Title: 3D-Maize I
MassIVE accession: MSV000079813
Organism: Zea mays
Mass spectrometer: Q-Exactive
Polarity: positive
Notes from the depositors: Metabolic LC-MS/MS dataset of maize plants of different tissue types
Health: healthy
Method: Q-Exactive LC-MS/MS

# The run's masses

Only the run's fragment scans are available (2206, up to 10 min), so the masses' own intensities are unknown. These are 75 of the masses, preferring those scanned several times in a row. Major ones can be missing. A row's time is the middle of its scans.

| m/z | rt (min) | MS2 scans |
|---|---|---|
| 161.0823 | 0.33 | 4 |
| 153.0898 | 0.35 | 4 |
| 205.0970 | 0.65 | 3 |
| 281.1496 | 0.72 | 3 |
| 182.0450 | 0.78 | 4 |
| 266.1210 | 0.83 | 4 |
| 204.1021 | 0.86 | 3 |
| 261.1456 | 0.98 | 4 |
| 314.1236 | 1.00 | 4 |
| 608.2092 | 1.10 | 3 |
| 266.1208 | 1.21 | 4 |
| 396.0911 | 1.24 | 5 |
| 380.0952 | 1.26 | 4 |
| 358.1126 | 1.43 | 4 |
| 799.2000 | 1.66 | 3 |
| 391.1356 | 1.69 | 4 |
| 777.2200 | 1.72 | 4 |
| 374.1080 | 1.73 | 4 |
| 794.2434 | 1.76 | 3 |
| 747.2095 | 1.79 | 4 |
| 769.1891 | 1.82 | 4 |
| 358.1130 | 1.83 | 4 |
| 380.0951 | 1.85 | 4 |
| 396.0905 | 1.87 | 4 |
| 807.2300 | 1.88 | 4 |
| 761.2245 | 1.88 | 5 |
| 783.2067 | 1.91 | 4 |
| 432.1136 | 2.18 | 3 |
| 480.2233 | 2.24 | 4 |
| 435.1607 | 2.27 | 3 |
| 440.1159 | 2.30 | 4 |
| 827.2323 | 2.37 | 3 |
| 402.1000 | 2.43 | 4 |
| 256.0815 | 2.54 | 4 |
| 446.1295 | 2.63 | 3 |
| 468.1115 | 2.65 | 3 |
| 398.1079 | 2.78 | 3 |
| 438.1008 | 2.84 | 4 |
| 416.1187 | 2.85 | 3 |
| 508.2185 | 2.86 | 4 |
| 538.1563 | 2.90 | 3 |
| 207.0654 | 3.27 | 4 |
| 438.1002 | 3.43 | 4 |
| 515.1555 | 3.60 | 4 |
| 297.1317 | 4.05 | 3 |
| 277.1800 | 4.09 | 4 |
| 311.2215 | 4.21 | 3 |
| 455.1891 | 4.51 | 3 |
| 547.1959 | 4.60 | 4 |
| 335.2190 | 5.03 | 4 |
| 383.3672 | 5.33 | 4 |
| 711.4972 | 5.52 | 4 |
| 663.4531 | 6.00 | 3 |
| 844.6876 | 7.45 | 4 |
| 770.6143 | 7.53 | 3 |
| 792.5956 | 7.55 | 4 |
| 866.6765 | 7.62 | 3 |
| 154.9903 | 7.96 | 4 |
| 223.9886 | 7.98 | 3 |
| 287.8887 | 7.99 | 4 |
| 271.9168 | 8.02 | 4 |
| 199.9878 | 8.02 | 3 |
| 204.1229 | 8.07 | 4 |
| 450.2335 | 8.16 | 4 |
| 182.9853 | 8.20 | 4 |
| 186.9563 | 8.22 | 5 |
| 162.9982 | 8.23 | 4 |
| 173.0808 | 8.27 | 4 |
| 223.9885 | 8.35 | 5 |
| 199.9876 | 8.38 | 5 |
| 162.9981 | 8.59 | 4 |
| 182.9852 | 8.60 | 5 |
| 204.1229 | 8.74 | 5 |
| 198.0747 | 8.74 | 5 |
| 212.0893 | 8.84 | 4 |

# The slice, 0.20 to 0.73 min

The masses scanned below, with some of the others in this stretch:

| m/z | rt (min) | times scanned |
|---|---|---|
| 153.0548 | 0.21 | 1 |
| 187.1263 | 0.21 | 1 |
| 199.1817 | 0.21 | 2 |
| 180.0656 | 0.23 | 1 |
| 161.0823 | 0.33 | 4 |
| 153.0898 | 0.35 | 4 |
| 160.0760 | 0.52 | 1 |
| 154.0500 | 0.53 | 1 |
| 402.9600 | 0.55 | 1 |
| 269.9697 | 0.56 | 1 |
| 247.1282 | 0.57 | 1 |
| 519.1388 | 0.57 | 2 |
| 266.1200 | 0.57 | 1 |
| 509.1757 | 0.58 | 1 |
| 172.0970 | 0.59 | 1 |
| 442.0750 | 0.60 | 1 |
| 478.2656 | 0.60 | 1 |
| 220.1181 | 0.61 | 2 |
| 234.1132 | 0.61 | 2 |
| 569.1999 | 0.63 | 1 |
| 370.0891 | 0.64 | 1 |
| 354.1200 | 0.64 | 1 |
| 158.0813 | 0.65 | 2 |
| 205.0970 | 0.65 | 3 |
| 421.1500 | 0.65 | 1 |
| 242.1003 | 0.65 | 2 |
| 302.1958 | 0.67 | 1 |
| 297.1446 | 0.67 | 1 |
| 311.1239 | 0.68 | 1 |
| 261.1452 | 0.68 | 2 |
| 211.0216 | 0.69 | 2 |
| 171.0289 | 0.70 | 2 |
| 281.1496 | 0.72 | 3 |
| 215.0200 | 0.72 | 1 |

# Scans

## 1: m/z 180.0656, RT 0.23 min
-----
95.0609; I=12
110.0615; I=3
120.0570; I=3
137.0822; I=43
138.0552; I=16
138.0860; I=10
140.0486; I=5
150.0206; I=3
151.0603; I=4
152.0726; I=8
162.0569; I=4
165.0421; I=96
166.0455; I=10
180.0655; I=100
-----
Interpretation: Ion C9H10NO3+, likely [M+H]+ of C9H9NO3; structure open.
Peaks:
  180.0655 C9H10NO3+ (precursor)
  165.0421 C8H7NO3+•
  138.0552 C7H8NO2+ loss of C2H2O
Chance of each structure for C9H9NO3 [M+H]+:
  2-isocyanato-1,4-dimethoxybenzene, COc1ccc(OC)c(N=C=O)c1: 0.19
  not listed: 0.81

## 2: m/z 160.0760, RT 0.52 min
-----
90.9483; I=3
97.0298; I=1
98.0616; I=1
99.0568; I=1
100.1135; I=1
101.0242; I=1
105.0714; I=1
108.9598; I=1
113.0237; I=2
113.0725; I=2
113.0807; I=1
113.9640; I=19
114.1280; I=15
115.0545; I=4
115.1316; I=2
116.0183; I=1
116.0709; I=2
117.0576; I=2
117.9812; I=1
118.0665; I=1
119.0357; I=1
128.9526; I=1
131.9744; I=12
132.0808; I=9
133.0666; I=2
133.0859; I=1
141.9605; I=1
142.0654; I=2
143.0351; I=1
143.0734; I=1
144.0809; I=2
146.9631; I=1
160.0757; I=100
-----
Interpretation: Ion C10H10NO+, likely [M+H]+ of C10H9NO; structure open.

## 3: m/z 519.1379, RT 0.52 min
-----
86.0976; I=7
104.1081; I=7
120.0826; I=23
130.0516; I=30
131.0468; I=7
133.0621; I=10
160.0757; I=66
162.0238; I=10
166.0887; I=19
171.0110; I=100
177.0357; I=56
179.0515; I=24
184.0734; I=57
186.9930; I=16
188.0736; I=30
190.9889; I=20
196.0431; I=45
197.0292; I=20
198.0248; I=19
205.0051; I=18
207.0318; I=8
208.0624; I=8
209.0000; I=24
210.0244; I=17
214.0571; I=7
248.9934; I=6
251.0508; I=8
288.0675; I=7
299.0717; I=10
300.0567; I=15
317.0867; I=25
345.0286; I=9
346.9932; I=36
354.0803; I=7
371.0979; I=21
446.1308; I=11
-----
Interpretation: Fragments with one fitting formula: 104.1081 C5H14NO+, 86.0976 C5H12N+. No confident formula. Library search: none.

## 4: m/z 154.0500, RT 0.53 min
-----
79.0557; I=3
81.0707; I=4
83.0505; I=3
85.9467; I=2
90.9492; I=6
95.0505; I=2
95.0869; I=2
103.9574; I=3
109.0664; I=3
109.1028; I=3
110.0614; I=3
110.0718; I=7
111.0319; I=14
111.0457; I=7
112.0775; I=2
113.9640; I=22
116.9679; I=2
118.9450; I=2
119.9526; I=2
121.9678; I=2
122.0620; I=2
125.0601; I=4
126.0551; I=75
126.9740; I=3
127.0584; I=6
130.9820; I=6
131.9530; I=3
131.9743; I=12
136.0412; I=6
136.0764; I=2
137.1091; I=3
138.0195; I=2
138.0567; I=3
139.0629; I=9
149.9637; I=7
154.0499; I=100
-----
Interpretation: Tentative composition C7H8NO3+. The call may need more than this one scan.
Peaks:
  154.0499 C7H8NO3+ (precursor)
  126.0551 C6H8NO2+ loss of CO
  111.0319 C5H5NO2+•

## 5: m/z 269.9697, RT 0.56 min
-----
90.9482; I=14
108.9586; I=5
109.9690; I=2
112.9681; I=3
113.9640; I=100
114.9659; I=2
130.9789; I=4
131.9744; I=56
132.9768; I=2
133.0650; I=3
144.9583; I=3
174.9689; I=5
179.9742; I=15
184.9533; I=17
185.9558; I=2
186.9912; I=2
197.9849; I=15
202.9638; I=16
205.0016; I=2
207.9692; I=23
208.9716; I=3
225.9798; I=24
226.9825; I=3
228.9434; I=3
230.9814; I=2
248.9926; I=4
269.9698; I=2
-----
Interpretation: Reads as inorganic or metal-containing ion.

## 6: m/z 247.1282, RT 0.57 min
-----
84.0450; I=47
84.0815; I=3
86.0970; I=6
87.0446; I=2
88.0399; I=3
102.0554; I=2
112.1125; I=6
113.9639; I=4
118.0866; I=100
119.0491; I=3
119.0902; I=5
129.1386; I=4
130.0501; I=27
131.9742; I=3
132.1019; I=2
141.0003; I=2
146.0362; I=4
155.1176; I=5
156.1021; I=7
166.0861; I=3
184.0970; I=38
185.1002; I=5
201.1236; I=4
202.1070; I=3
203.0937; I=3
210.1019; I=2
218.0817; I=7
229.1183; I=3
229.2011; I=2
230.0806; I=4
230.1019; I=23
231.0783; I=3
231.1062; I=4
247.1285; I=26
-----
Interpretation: Tentatively gamma-glutamylvaline, CC(C)C(NC(=O)CCC(N)C(=O)O)C(=O)O (C10H18N2O5, [M+H]+). Likely class: Carboxylic acids and derivatives.
Peaks:
  247.1285 C10H19N2O5+ (precursor)
  230.1019 C10H16NO5+ loss of NH3
  201.1236 C9H17N2O3+ loss of CH2O2
  184.0970 C9H14NO3+ loss of CH5NO2
  156.1021 C8H14NO2+ loss of C2H5NO3
  155.1176 C8H15N2O+ loss of C2H4O4
  130.0501 C5H8NO3+ loss of C5H11NO2
  118.0866 C5H12NO2+ loss of C5H7NO3
  112.1125 C7H14N+ loss of C3H5NO5
  86.0970 C5H12N+ loss of C5H7NO5
  84.0450 C4H6NO+ loss of C6H13NO4
Chance of each structure for C10H18N2O5 [M+H]+:
  gamma-glutamylvaline, CC(C)C(NC(=O)CCC(N)C(=O)O)C(=O)O: 0.70
  2-amino-5-[[(1S)-1-carboxybutyl]amino]-5-oxopentanoic acid, CCCC(NC(=O)CCC(N)C(=O)O)C(=O)O: 0.08
  not listed: 0.22

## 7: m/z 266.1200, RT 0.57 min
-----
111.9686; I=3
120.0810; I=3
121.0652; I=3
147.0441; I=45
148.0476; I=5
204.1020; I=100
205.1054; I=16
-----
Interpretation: Ion C14H20NO2S+, likely [M]+ of C14H20NO2S; structure open.
Peaks:
  204.1020 C12H14NO2+ loss of C2H6S
  147.0441 C9H7O2+ loss of C5H13NS
Chance of each structure for C14H20NO2S [M]+:
  C[S+](C)CCCNC(=O)C=Cc1ccc(O)cc1 (in silico): 0.24
  not listed: 0.76

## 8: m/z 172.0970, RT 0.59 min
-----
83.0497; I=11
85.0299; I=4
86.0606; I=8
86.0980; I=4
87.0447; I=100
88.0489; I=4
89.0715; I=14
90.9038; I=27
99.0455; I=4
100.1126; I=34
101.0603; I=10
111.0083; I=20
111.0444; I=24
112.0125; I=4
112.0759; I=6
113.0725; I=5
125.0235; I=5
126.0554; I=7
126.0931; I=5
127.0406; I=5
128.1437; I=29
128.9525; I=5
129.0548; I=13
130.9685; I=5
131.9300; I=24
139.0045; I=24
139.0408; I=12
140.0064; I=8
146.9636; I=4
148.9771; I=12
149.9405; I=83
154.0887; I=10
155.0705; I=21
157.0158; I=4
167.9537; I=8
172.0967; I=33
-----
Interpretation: Ion formula C8H14NO3+; adduct and structure open. A better scan would help confirm this.

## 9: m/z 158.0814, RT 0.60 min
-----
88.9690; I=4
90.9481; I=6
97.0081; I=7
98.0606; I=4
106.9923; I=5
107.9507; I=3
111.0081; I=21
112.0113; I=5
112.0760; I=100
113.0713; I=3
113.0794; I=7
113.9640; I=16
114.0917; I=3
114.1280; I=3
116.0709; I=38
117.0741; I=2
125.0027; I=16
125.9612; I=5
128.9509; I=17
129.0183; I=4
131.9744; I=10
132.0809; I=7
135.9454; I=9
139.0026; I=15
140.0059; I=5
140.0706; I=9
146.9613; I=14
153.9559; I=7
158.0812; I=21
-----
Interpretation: Tentatively N-acetylproline, CC(=O)N1CCCC1C(=O)O or a related isomer (C7H11NO3, [M+H]+).
Peaks:
  158.0812 C7H12NO3+ (precursor)
  140.0706 C7H10NO2+ loss of H2O
  116.0709 C5H10NO2+ loss of C2H2O
  112.0760 C6H10NO+ loss of CH2O2
Chance of each structure for C7H11NO3 [M+H]+:
  N-acetylproline, CC(=O)N1CCCC1C(=O)O: 0.49
  not listed: 0.51

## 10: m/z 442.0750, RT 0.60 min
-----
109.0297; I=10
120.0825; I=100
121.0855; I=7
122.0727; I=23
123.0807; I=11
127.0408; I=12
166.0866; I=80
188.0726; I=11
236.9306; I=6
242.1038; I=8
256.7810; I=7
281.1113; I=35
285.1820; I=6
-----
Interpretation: Tentative composition C16H21KNO11+. Another ion of the same compound would help confirm this.
Peaks:
  242.1038 C11H16NO5+ loss of C5H5KO6
  166.0866 C9H12NO2+
  123.0807 C8H11O+
  122.0727 C8H10O+•
  109.0297 C6H5O2+

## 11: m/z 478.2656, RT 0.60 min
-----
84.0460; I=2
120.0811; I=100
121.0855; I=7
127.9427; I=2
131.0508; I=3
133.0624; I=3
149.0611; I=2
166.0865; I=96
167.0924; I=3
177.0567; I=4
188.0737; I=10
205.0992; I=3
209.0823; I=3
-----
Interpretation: Tentative composition C22H40NO10+. The call may need more than this one scan.
Peaks:
  166.0865 C9H12NO2+

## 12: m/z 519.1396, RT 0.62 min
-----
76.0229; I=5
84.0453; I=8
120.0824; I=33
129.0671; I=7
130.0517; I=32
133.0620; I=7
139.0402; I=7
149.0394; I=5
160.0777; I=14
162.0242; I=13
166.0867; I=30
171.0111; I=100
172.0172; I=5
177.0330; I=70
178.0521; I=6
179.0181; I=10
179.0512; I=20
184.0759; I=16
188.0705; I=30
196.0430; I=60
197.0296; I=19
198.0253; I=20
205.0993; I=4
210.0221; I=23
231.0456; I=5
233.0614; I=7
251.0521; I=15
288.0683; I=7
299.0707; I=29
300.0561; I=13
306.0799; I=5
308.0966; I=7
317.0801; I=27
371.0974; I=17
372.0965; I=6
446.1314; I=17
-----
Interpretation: Ion C19H27N4O11S+, likely [M+H]+ of C19H26N4O11S; structure open.
Peaks:
  372.0965 C12H22NO10S+ loss of C7H5N3O
  317.0801 C12H17N2O6S+
  308.0966 C15H18NO4S+
  299.0707 C12H15N2O5S+
  210.0221 C9H8NO3S+
  198.0253 C4H8NO8+
  197.0296 C5H9O8+
  196.0430 C9H10NO2S+
  188.0705 C11H10NO2+
  179.0512 C8H9N3S+•
  177.0330 C5H9N2O3S+
  171.0111 C7H7O3S+
  166.0867 C9H12NO2+
  139.0402 C7H7O3+
  133.0620 C4H9N2O3+
  129.0671 C5H9N2O2+
  84.0453 C4H6NO+

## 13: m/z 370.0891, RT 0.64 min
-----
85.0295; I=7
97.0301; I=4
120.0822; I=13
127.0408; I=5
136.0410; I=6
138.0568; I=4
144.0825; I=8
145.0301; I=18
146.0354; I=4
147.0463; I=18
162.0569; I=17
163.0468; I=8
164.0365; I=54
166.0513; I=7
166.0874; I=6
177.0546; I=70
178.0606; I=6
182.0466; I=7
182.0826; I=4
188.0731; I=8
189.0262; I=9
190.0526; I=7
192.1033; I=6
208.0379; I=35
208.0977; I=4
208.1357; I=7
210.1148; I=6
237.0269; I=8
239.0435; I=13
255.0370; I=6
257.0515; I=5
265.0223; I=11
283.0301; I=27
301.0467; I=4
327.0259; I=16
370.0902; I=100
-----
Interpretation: Mass differences fit C6H10O5 to 208.0379. Fragments with one fitting formula: 85.0295 C4H5O2+. No confident formula. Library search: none.

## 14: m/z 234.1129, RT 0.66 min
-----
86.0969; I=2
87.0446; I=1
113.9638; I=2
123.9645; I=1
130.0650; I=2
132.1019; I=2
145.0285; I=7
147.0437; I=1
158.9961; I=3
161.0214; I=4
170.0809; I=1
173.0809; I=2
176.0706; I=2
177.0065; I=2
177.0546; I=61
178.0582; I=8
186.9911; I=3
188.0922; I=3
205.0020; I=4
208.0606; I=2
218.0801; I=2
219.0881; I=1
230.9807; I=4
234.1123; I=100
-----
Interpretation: Tentative composition C13H16NO3+. A better scan would help confirm this.
Peaks:
  234.1123 C13H16NO3+ (precursor)
  177.0546 C10H9O3+ loss of C3H7N
  145.0285 C9H5O2+ loss of C4H11NO

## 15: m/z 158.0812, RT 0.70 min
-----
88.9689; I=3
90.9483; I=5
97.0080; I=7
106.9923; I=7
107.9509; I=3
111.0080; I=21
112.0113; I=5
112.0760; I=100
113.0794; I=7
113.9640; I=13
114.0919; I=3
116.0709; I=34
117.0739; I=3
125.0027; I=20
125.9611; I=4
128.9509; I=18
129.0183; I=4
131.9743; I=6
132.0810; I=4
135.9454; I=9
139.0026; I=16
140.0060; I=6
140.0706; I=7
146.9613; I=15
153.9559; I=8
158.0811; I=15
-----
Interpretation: Tentatively N-acetylproline, CC(=O)N1CCCC1C(=O)O or a related isomer (C7H11NO3, [M+H]+).
Peaks:
  158.0811 C7H12NO3+ (precursor)
  140.0706 C7H10NO2+ loss of H2O
  116.0709 C5H10NO2+ loss of C2H2O
  112.0760 C6H10NO+ loss of CH2O2
Chance of each structure for C7H11NO3 [M+H]+:
  N-acetylproline, CC(=O)N1CCCC1C(=O)O: 0.49
  not listed: 0.51

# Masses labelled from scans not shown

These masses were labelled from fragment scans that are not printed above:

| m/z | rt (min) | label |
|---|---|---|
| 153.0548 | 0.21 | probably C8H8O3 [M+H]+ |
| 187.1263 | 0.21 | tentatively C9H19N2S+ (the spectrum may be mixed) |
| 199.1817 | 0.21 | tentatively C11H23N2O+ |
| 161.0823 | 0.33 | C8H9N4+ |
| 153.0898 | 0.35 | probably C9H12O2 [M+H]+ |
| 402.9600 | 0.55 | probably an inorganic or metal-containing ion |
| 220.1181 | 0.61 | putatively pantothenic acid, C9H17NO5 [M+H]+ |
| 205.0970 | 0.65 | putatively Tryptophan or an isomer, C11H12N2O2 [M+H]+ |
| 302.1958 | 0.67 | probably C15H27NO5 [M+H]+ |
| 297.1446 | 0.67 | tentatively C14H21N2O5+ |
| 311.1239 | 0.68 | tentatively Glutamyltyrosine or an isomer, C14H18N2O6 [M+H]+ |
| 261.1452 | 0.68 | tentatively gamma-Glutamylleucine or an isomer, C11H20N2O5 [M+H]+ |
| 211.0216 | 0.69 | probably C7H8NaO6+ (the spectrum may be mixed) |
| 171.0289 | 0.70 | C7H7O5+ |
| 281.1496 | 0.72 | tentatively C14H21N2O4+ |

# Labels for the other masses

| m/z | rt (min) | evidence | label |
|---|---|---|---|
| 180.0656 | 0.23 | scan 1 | probably C9H9NO3 [M+H]+ |
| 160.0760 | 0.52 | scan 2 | probably C10H9NO [M+H]+ |
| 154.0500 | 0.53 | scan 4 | tentatively C7H8NO3+ |
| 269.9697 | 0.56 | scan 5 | probably an inorganic or metal-containing ion |
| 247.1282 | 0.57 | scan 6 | tentatively gamma-glutamylvaline, C10H18N2O5 [M+H]+ |
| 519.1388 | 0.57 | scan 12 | probably C19H26N4O11S [M+H]+ |
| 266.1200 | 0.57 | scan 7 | probably C14H20NO2S [M]+ |
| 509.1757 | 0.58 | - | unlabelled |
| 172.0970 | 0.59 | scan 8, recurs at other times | probably C8H14NO3+ (perhaps background, or a peak's tail) |
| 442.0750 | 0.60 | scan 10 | tentatively C16H21KNO11+ |
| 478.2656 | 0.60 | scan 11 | tentatively C22H40NO10+ |
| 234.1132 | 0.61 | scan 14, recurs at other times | tentatively C13H16NO3+ (perhaps background, or a peak's tail) |
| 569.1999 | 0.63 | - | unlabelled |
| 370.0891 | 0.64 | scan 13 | unlabelled |
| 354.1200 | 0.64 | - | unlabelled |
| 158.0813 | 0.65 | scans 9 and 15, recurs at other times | tentatively N-acetylproline or an isomer, C7H11NO3 [M+H]+ (perhaps background, or a peak's tail) |
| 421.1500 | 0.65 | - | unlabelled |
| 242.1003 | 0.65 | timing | probably [M+Na]+ of the molecule that gives 220.1181 (putatively pantothenic acid) |
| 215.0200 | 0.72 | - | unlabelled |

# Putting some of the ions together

- At 0.61 min, 2 masses probably come from one molecule, putatively pantothenic acid (C9H17NO5): 220.1181 [M+H]+ and 242.1003 [M+Na]+.